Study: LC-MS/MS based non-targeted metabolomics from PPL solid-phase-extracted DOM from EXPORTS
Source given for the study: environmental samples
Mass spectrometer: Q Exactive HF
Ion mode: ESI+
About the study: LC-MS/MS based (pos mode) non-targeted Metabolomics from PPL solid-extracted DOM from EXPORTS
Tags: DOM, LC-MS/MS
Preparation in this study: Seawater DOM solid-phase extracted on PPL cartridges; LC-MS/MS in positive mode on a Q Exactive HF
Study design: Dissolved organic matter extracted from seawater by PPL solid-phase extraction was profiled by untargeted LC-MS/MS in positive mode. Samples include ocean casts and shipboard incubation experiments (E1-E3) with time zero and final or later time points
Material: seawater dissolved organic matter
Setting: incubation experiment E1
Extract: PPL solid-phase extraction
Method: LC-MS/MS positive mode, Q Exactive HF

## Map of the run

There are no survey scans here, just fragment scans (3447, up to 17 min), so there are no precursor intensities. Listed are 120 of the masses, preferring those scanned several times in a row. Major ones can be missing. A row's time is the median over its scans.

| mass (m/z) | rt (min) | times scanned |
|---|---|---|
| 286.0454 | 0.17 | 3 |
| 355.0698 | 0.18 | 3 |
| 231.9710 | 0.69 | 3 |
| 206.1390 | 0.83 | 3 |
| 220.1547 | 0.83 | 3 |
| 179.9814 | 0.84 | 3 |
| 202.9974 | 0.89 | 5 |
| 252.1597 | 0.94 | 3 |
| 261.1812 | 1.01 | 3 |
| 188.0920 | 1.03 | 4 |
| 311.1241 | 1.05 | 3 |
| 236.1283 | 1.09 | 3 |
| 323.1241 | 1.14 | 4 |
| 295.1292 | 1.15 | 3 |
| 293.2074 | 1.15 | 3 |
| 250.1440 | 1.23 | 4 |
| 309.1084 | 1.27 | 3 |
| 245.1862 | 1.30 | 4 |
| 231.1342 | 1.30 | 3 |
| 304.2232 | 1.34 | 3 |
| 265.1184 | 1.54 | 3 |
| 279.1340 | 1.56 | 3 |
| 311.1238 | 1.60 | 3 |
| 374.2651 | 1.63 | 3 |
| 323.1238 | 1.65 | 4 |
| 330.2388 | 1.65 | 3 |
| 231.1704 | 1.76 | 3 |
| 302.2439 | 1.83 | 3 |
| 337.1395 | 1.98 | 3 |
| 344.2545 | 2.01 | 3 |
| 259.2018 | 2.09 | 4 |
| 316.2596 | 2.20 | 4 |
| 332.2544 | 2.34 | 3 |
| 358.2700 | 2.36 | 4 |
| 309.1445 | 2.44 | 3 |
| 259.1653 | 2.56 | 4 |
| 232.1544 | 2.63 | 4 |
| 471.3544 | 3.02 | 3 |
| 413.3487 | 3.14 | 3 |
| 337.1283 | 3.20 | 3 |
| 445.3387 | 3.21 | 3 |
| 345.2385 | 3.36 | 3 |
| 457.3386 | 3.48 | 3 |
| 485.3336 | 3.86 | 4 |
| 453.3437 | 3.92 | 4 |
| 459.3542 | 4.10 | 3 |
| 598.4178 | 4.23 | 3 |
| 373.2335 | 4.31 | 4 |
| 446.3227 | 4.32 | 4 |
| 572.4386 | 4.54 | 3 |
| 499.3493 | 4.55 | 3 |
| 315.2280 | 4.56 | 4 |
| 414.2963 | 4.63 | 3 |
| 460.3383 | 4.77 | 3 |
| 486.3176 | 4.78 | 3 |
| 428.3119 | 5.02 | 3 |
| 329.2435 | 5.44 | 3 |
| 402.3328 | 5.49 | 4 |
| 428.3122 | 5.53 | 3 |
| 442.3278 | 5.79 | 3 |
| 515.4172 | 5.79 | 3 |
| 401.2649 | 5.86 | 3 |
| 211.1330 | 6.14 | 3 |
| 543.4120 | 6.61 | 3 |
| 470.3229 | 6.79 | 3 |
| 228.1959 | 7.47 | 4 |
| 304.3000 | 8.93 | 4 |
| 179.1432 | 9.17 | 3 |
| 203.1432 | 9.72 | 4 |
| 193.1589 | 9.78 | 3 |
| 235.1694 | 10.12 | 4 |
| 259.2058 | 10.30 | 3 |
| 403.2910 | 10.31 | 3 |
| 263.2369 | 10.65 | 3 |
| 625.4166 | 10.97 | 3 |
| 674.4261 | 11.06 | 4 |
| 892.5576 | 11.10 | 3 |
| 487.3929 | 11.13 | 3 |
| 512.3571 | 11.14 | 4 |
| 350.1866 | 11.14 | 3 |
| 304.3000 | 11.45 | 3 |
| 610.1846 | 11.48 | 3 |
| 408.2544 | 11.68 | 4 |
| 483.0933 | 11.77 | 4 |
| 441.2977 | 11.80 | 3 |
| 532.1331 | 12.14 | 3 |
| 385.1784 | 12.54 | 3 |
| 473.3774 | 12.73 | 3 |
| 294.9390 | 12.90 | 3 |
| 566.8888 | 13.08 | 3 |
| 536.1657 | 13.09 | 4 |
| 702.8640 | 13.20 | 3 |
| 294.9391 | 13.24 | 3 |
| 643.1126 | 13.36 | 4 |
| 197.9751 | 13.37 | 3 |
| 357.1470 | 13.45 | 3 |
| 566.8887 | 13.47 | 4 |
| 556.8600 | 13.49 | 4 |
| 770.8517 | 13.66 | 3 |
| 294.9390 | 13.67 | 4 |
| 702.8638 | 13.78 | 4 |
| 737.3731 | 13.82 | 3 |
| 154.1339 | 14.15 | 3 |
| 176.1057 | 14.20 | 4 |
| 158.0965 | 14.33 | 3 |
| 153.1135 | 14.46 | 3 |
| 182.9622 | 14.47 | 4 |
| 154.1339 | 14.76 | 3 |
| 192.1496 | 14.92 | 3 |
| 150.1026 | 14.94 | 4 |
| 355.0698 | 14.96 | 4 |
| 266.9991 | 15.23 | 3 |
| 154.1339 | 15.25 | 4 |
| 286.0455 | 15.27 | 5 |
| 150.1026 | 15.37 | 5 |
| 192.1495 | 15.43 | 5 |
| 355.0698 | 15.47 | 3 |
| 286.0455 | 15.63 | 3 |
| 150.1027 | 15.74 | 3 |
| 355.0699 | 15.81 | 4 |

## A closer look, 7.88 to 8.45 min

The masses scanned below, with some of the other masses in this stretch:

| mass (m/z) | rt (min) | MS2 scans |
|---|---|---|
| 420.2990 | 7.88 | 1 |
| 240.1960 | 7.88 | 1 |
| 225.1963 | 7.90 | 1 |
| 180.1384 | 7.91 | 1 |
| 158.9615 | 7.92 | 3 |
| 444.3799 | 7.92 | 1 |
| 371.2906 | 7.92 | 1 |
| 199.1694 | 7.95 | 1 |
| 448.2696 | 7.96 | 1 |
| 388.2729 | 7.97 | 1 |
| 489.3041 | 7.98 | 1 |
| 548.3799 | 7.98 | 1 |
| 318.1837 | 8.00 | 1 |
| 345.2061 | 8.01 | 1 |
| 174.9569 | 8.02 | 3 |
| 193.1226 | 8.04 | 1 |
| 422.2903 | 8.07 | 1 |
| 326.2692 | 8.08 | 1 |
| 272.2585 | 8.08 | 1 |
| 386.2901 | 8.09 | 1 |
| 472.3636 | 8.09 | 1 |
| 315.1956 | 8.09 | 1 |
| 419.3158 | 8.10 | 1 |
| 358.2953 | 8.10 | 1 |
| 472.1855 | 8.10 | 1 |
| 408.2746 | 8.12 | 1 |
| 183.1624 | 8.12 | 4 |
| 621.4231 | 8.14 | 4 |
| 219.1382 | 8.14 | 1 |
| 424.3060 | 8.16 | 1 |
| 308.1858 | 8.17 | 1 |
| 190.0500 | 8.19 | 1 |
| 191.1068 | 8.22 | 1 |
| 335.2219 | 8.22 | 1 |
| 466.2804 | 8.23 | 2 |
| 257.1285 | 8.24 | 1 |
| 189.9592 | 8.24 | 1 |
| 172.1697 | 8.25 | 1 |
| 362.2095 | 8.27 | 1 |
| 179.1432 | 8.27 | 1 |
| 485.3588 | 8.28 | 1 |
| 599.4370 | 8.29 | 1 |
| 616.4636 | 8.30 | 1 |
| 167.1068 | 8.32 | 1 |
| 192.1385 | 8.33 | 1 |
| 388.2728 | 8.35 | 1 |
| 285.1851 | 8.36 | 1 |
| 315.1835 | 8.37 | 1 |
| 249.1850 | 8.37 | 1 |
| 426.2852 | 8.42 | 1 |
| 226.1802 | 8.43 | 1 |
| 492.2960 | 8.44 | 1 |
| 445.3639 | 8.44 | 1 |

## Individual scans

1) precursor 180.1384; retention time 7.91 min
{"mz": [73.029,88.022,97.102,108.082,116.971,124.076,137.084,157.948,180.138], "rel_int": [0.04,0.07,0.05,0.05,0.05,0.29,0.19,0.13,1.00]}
Ion formula C11H18NO+; adduct and structure open. (p = 0.99).
Fragment ions:
  180.138 = C11H18NO+ (precursor)
  137.084 = C8H11NO+•
  124.076 = C7H10NO+ (loss of C4H8)
  108.082 = C7H10N+ (loss of C4H8O)
  97.102 = C7H13+ (loss of C4H5NO)

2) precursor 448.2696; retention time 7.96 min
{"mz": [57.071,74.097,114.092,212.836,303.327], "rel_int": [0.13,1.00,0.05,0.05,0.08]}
Tentative formulas, best first: C25H38NO6+ 0.73. If C25H38NO6+: fragment formulas: 114.092 C6H12NO+, 74.097 C4H12N+, 57.071 C4H9+.

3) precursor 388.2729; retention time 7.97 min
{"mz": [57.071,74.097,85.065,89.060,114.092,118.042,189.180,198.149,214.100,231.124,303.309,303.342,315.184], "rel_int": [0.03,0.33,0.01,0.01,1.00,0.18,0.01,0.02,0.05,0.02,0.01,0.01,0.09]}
Low-mass fragments fit 114.092 C6H12NO+, 74.097 C4H12N+.

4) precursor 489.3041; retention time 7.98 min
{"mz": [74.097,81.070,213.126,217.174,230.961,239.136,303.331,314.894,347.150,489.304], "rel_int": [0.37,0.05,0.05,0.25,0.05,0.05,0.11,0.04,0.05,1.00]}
Ion formula C23H46NaO9+; adduct and structure open. Another ion of the same compound would help confirm this.

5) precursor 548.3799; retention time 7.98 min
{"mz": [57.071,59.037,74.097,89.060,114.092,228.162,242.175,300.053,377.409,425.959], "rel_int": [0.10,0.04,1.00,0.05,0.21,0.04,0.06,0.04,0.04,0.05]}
Tentative composition C28H54NO9+. (p = 0.81).
Fragment ions:
  89.060 = C4H9O2+
  57.071 = C4H9+

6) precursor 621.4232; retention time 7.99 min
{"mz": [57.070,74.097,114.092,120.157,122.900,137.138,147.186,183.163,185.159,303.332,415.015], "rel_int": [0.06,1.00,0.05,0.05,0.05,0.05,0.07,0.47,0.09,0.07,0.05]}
Low-mass fragments fit 74.097 C4H12N+, 57.070 C4H9+.

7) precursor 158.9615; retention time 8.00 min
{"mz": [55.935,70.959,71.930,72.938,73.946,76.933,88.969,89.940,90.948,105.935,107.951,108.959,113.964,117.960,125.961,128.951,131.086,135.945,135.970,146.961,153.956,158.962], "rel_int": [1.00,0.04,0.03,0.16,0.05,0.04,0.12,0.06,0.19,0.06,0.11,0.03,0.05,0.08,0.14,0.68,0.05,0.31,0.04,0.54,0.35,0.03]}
Likely salt cluster ion. (p = 0.80)

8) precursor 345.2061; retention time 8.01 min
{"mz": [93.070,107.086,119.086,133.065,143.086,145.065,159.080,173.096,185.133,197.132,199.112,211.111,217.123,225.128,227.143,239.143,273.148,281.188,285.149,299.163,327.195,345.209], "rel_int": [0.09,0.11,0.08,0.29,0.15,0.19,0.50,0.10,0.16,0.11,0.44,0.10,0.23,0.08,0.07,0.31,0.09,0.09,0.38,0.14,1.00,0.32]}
Likely formula C21H28O4 ([M+H]+, ion C21H29O4+). (p = 0.73).
Fragment ions:
  345.209 = C21H29O4+ (precursor)
  327.195 = C21H27O3+ (loss of H2O)
  285.149 = C18H21O3+ (loss of C3H8O)
  239.143 = C17H19O+
  227.143 = C16H19O+
  225.128 = C16H17O+
  217.123 = C14H17O2+
  199.112 = C14H15O+
  197.132 = C15H17+
  185.133 = C14H17+
  173.096 = C12H13O+
  159.080 = C11H11O+
  145.065 = C10H9O+
  143.086 = C11H11+
  133.065 = C9H9O+
  119.086 = C9H11+
  107.086 = C8H11+
  93.070 = C7H9+
Candidates for C21H28O4 [M+H]+, with the chance of each:
  Methyl 15-hydroxy-7-oxodehydroabietate, COC(=O)C1(C)CCCC2(C)c3ccc(C(C)(C)O)cc3C(=O)CC12 (8%)
  CC(C)c1cc2c(cc1C(=O)O)C1(C)CCCC(C)(C(=O)O)C1CC2 (7%)
  CC12CCC3c4ccc(O)cc4CCC3C1C(CCC(=O)O)CC2O (4%)
  CCC(C)(O)c1ccc2c(c1)C(=O)CC1C(C)(C(=O)O)CCCC21C (in silico) (3%)
  other (78%)

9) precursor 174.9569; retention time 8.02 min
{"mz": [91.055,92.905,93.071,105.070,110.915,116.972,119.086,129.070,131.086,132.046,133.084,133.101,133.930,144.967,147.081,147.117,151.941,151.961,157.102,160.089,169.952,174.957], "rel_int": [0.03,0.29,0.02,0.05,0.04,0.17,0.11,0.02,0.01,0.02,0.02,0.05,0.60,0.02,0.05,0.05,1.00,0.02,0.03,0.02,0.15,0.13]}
Likely inorganic or metal-containing ion. (p = 0.80)

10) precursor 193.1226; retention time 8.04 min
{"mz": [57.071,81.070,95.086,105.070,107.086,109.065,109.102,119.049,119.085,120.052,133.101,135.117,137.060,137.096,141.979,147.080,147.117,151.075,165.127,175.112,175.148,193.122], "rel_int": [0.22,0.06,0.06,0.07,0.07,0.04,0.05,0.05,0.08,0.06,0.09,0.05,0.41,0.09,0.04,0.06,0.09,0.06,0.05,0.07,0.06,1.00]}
Likely formula C12H16O2 ([M+H]+, ion C12H17O2+). (p = 0.74).
Fragment ions:
  193.122 = C12H17O2+ (precursor)
  175.112 = C12H15O+ (loss of H2O)
  165.127 = C11H17O+ (loss of CO)
  147.117 = C11H15+ (loss of CH2O2)
  147.080 = C10H11O+ (loss of C2H6O)
  137.096 = C9H13O+ (loss of C3H4O)
  137.060 = C8H9O2+ (loss of C4H8)
  135.117 = C10H15+ (loss of C2H2O2)
  133.101 = C10H13+ (loss of C2H4O2)
  119.085 = C9H11+ (loss of C3H6O2)
  119.049 = C8H7O+ (loss of C4H10O)
  109.102 = C8H13+ (loss of C4H4O2)
  109.065 = C7H9O+ (loss of C5H8O)
  107.086 = C8H11+ (loss of C4H6O2)
  105.070 = C8H9+ (loss of C4H8O2)
  95.086 = C7H11+ (loss of C5H6O2)
  81.070 = C6H9+
  57.071 = C4H9+

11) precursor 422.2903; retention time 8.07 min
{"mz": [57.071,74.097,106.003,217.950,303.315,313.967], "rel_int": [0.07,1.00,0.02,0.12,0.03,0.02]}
Tentative composition C24H40NO5+. A better scan would help confirm this. (p = 0.87).
Fragment ions:
  74.097 = C4H12N+
  57.071 = C4H9+

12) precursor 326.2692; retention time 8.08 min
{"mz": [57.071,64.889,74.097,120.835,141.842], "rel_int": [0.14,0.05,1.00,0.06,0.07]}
Ion formula C19H36NO3+; adduct and structure open. (p = 0.98).
Fragment ions:
  74.097 = C4H12N+
  57.071 = C4H9+

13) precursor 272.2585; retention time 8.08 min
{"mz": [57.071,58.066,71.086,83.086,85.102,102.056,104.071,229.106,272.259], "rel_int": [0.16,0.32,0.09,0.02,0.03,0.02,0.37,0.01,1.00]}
Likely 2-(Dodecyldimethylammonio)acetate, CCCCCCCCCCCC[N+](C)(C)CC(=O)[O-] or a close isomer (C16H33NO2, [M+H]+). (p = 0.82).
Fragment ions:
  272.259 = C16H34NO2+ (precursor)
  104.071 = C4H10NO2+
  102.056 = C4H8NO2+
  85.102 = C6H13+
  83.086 = C6H11+
  71.086 = C5H11+
  58.066 = C3H8N+
  57.071 = C4H9+

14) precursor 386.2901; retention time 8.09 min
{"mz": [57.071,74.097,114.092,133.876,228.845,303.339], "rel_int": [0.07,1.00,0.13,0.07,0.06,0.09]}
Ion formula C21H40NO5+; adduct and structure open. (p = 0.97).
Fragment ions:
  114.092 = C6H12NO+
  74.097 = C4H12N+
  57.071 = C4H9+

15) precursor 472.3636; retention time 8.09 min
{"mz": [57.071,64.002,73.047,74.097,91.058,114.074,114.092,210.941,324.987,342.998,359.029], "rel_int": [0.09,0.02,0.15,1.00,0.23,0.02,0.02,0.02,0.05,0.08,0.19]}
Tentative formulas, best first: C26H50NO6+ 0.30. Low-mass fragments fit 74.097 C4H12N+.

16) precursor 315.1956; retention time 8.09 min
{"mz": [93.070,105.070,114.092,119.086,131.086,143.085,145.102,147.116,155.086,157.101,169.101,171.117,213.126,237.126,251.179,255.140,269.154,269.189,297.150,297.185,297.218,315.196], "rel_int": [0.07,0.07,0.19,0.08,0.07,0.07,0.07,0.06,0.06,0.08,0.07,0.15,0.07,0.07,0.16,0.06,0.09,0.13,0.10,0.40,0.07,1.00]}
Ion formula C20H27O3+; adduct and structure open.

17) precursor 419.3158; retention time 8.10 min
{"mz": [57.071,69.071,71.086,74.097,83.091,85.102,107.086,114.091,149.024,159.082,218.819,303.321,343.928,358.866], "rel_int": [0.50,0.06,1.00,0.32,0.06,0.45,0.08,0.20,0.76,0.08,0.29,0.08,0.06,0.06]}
Tentatively Diisononyl phthalate, CC(C)CCCCCCOC(=O)c1ccccc1C(=O)OCCCCCCC(C)C or a related isomer (C26H42O4, [M+H]+). (p = 0.58).
Fragment ions:
  149.024 = C8H5O3+
  107.086 = C8H11+
  85.102 = C6H13+
  71.086 = C5H11+
  69.071 = C5H9+
  57.071 = C4H9+

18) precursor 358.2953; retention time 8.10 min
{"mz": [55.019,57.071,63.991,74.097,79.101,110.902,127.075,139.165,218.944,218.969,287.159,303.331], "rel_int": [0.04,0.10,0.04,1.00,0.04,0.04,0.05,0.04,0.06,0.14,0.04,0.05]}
Tentative composition C20H40NO4+. A better scan would help confirm this. (p = 0.89).
Fragment ions:
  127.075 = C7H11O2+
  74.097 = C4H12N+
  57.071 = C4H9+

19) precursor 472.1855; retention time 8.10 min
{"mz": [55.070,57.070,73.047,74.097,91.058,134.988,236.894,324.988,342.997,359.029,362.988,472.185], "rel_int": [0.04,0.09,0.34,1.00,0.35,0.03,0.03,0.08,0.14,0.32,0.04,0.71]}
Likely metal adduct ion. (p = 0.95)

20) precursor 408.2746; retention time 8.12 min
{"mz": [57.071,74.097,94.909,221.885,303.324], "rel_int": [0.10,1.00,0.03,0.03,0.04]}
Ion formula C23H38NO5+; adduct and structure open. A better scan would help confirm this. (p = 0.91).
Fragment ions:
  74.097 = C4H12N+
  57.071 = C4H9+
Candidates for C23H34O5 [M+NH4]+, with the chance of each:
  Mevastatin, CCC(C)C(=O)OC1CCC=C2C=CC(C)C(CCC3CC(O)CC(=O)O3)C21 (14%)
  other (86%)

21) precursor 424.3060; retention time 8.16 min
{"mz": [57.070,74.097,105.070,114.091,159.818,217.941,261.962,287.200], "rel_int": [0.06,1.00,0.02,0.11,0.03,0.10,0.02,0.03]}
Tentative composition C24H42NO5+. (p = 0.72).
Fragment ions:
  114.091 = C6H12NO+
  74.097 = C4H12N+
  57.070 = C4H9+

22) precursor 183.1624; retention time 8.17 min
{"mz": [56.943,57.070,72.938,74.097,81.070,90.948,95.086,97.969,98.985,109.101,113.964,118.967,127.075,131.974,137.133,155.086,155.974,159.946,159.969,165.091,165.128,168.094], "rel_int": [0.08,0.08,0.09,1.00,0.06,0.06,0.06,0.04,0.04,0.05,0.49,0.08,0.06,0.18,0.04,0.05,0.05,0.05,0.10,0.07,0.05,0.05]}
Low-mass fragments fit 74.097 C4H12N+.

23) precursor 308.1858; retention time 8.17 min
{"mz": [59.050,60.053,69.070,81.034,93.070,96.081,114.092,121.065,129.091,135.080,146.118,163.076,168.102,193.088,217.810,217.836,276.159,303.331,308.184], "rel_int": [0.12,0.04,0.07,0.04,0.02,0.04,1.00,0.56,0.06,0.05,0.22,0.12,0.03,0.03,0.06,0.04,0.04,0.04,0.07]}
Likely formula C17H25NO4 ([M+H]+, ion C17H26NO4+). (p = 0.90).
Fragment ions:
  308.184 = C17H26NO4+ (precursor)
  163.076 = C10H11O2+
  146.118 = C7H16NO2+
  135.080 = C9H11O+
  129.091 = C7H13O2+
  121.065 = C8H9O+
  114.092 = C6H12NO+
  69.070 = C5H9+
  59.050 = C3H7O+
Candidates for C17H25NO4 [M+H]+, with the chance of each:
  COC(=O)CCCCCNC(=O)CCc1ccc(OC)cc1 (in silico) (13%)
  other (87%)

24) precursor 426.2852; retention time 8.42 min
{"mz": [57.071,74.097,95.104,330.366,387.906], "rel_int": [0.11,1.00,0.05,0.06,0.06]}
Ion formula C23H40NO6+; adduct and structure open. (p = 0.94).
Fragment ions:
  74.097 = C4H12N+
  57.071 = C4H9+

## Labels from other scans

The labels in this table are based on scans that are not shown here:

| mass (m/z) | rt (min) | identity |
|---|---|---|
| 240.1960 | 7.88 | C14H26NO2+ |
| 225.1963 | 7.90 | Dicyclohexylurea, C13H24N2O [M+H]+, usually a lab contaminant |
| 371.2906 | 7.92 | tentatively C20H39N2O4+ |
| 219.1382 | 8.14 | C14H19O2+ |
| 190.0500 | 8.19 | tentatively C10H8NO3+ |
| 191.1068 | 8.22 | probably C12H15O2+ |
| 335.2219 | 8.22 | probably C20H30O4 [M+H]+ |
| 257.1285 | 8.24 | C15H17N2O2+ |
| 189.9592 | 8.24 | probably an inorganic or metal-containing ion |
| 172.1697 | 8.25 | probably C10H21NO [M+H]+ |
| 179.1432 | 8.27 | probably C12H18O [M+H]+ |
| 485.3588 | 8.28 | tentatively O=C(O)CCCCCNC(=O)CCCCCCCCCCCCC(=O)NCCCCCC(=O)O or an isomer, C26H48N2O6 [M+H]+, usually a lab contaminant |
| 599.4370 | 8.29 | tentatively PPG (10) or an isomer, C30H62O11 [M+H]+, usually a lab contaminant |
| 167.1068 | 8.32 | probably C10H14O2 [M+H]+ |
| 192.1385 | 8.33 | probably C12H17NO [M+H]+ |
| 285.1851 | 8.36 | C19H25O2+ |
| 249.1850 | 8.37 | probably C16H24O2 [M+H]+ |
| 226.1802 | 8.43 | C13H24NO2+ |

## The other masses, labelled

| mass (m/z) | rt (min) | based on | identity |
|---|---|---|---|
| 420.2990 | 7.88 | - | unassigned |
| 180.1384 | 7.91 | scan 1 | C11H18NO+ |
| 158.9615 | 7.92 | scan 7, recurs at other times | probably a salt cluster ion (perhaps background, or a peak's tail) |
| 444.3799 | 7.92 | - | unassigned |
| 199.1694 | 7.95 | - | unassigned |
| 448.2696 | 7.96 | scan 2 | unassigned |
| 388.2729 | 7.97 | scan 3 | unassigned |
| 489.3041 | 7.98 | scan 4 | probably C23H46NaO9+ |
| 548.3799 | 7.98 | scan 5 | tentatively C28H54NO9+ |
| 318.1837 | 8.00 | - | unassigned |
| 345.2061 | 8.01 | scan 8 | probably C21H28O4 [M+H]+ |
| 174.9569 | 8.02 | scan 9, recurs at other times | probably an inorganic or metal-containing ion (perhaps background, or a peak's tail) |
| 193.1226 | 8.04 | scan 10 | probably C12H16O2 [M+H]+ |
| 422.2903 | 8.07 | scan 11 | tentatively C24H40NO5+ |
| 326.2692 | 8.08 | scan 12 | C19H36NO3+ |
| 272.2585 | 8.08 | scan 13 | likely 2-(Dodecyldimethylammonio)acetate or an isomer, C16H33NO2 [M+H]+, usually a lab contaminant |
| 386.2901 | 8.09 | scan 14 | C21H40NO5+ |
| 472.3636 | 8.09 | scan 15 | unassigned |
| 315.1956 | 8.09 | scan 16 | probably C20H27O3+ |
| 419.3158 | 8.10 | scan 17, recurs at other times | tentatively Diisononyl phthalate or an isomer, C26H42O4 [M+H]+, usually a lab contaminant (perhaps background, or a peak's tail) |
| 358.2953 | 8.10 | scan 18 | tentatively C20H40NO4+ |
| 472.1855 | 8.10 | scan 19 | probably a metal adduct ion |
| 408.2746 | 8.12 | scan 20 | probably C23H38NO5+ |
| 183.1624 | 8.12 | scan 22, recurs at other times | unassigned (perhaps background, or a peak's tail) |
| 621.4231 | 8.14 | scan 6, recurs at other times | unassigned (perhaps background, or a peak's tail) |
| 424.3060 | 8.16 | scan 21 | tentatively C24H42NO5+ |
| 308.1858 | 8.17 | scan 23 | probably C17H25NO4 [M+H]+ |
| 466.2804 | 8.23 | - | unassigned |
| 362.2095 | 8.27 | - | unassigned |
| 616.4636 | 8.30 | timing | probably [M+NH4]+ of the molecule that gives 599.4370 (tentatively PPG (10) or an isomer), usually a lab contaminant |
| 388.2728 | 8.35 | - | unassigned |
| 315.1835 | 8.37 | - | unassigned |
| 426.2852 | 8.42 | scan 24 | C23H40NO6+ |
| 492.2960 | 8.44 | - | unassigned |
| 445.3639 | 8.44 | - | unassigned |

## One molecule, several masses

- At 8.29 min, 2 masses probably come from one molecule, tentatively PPG (10) or an isomer (C30H62O11), usually a lab contaminant: 599.4370 [M+H]+ and 616.4636 [M+NH4]+.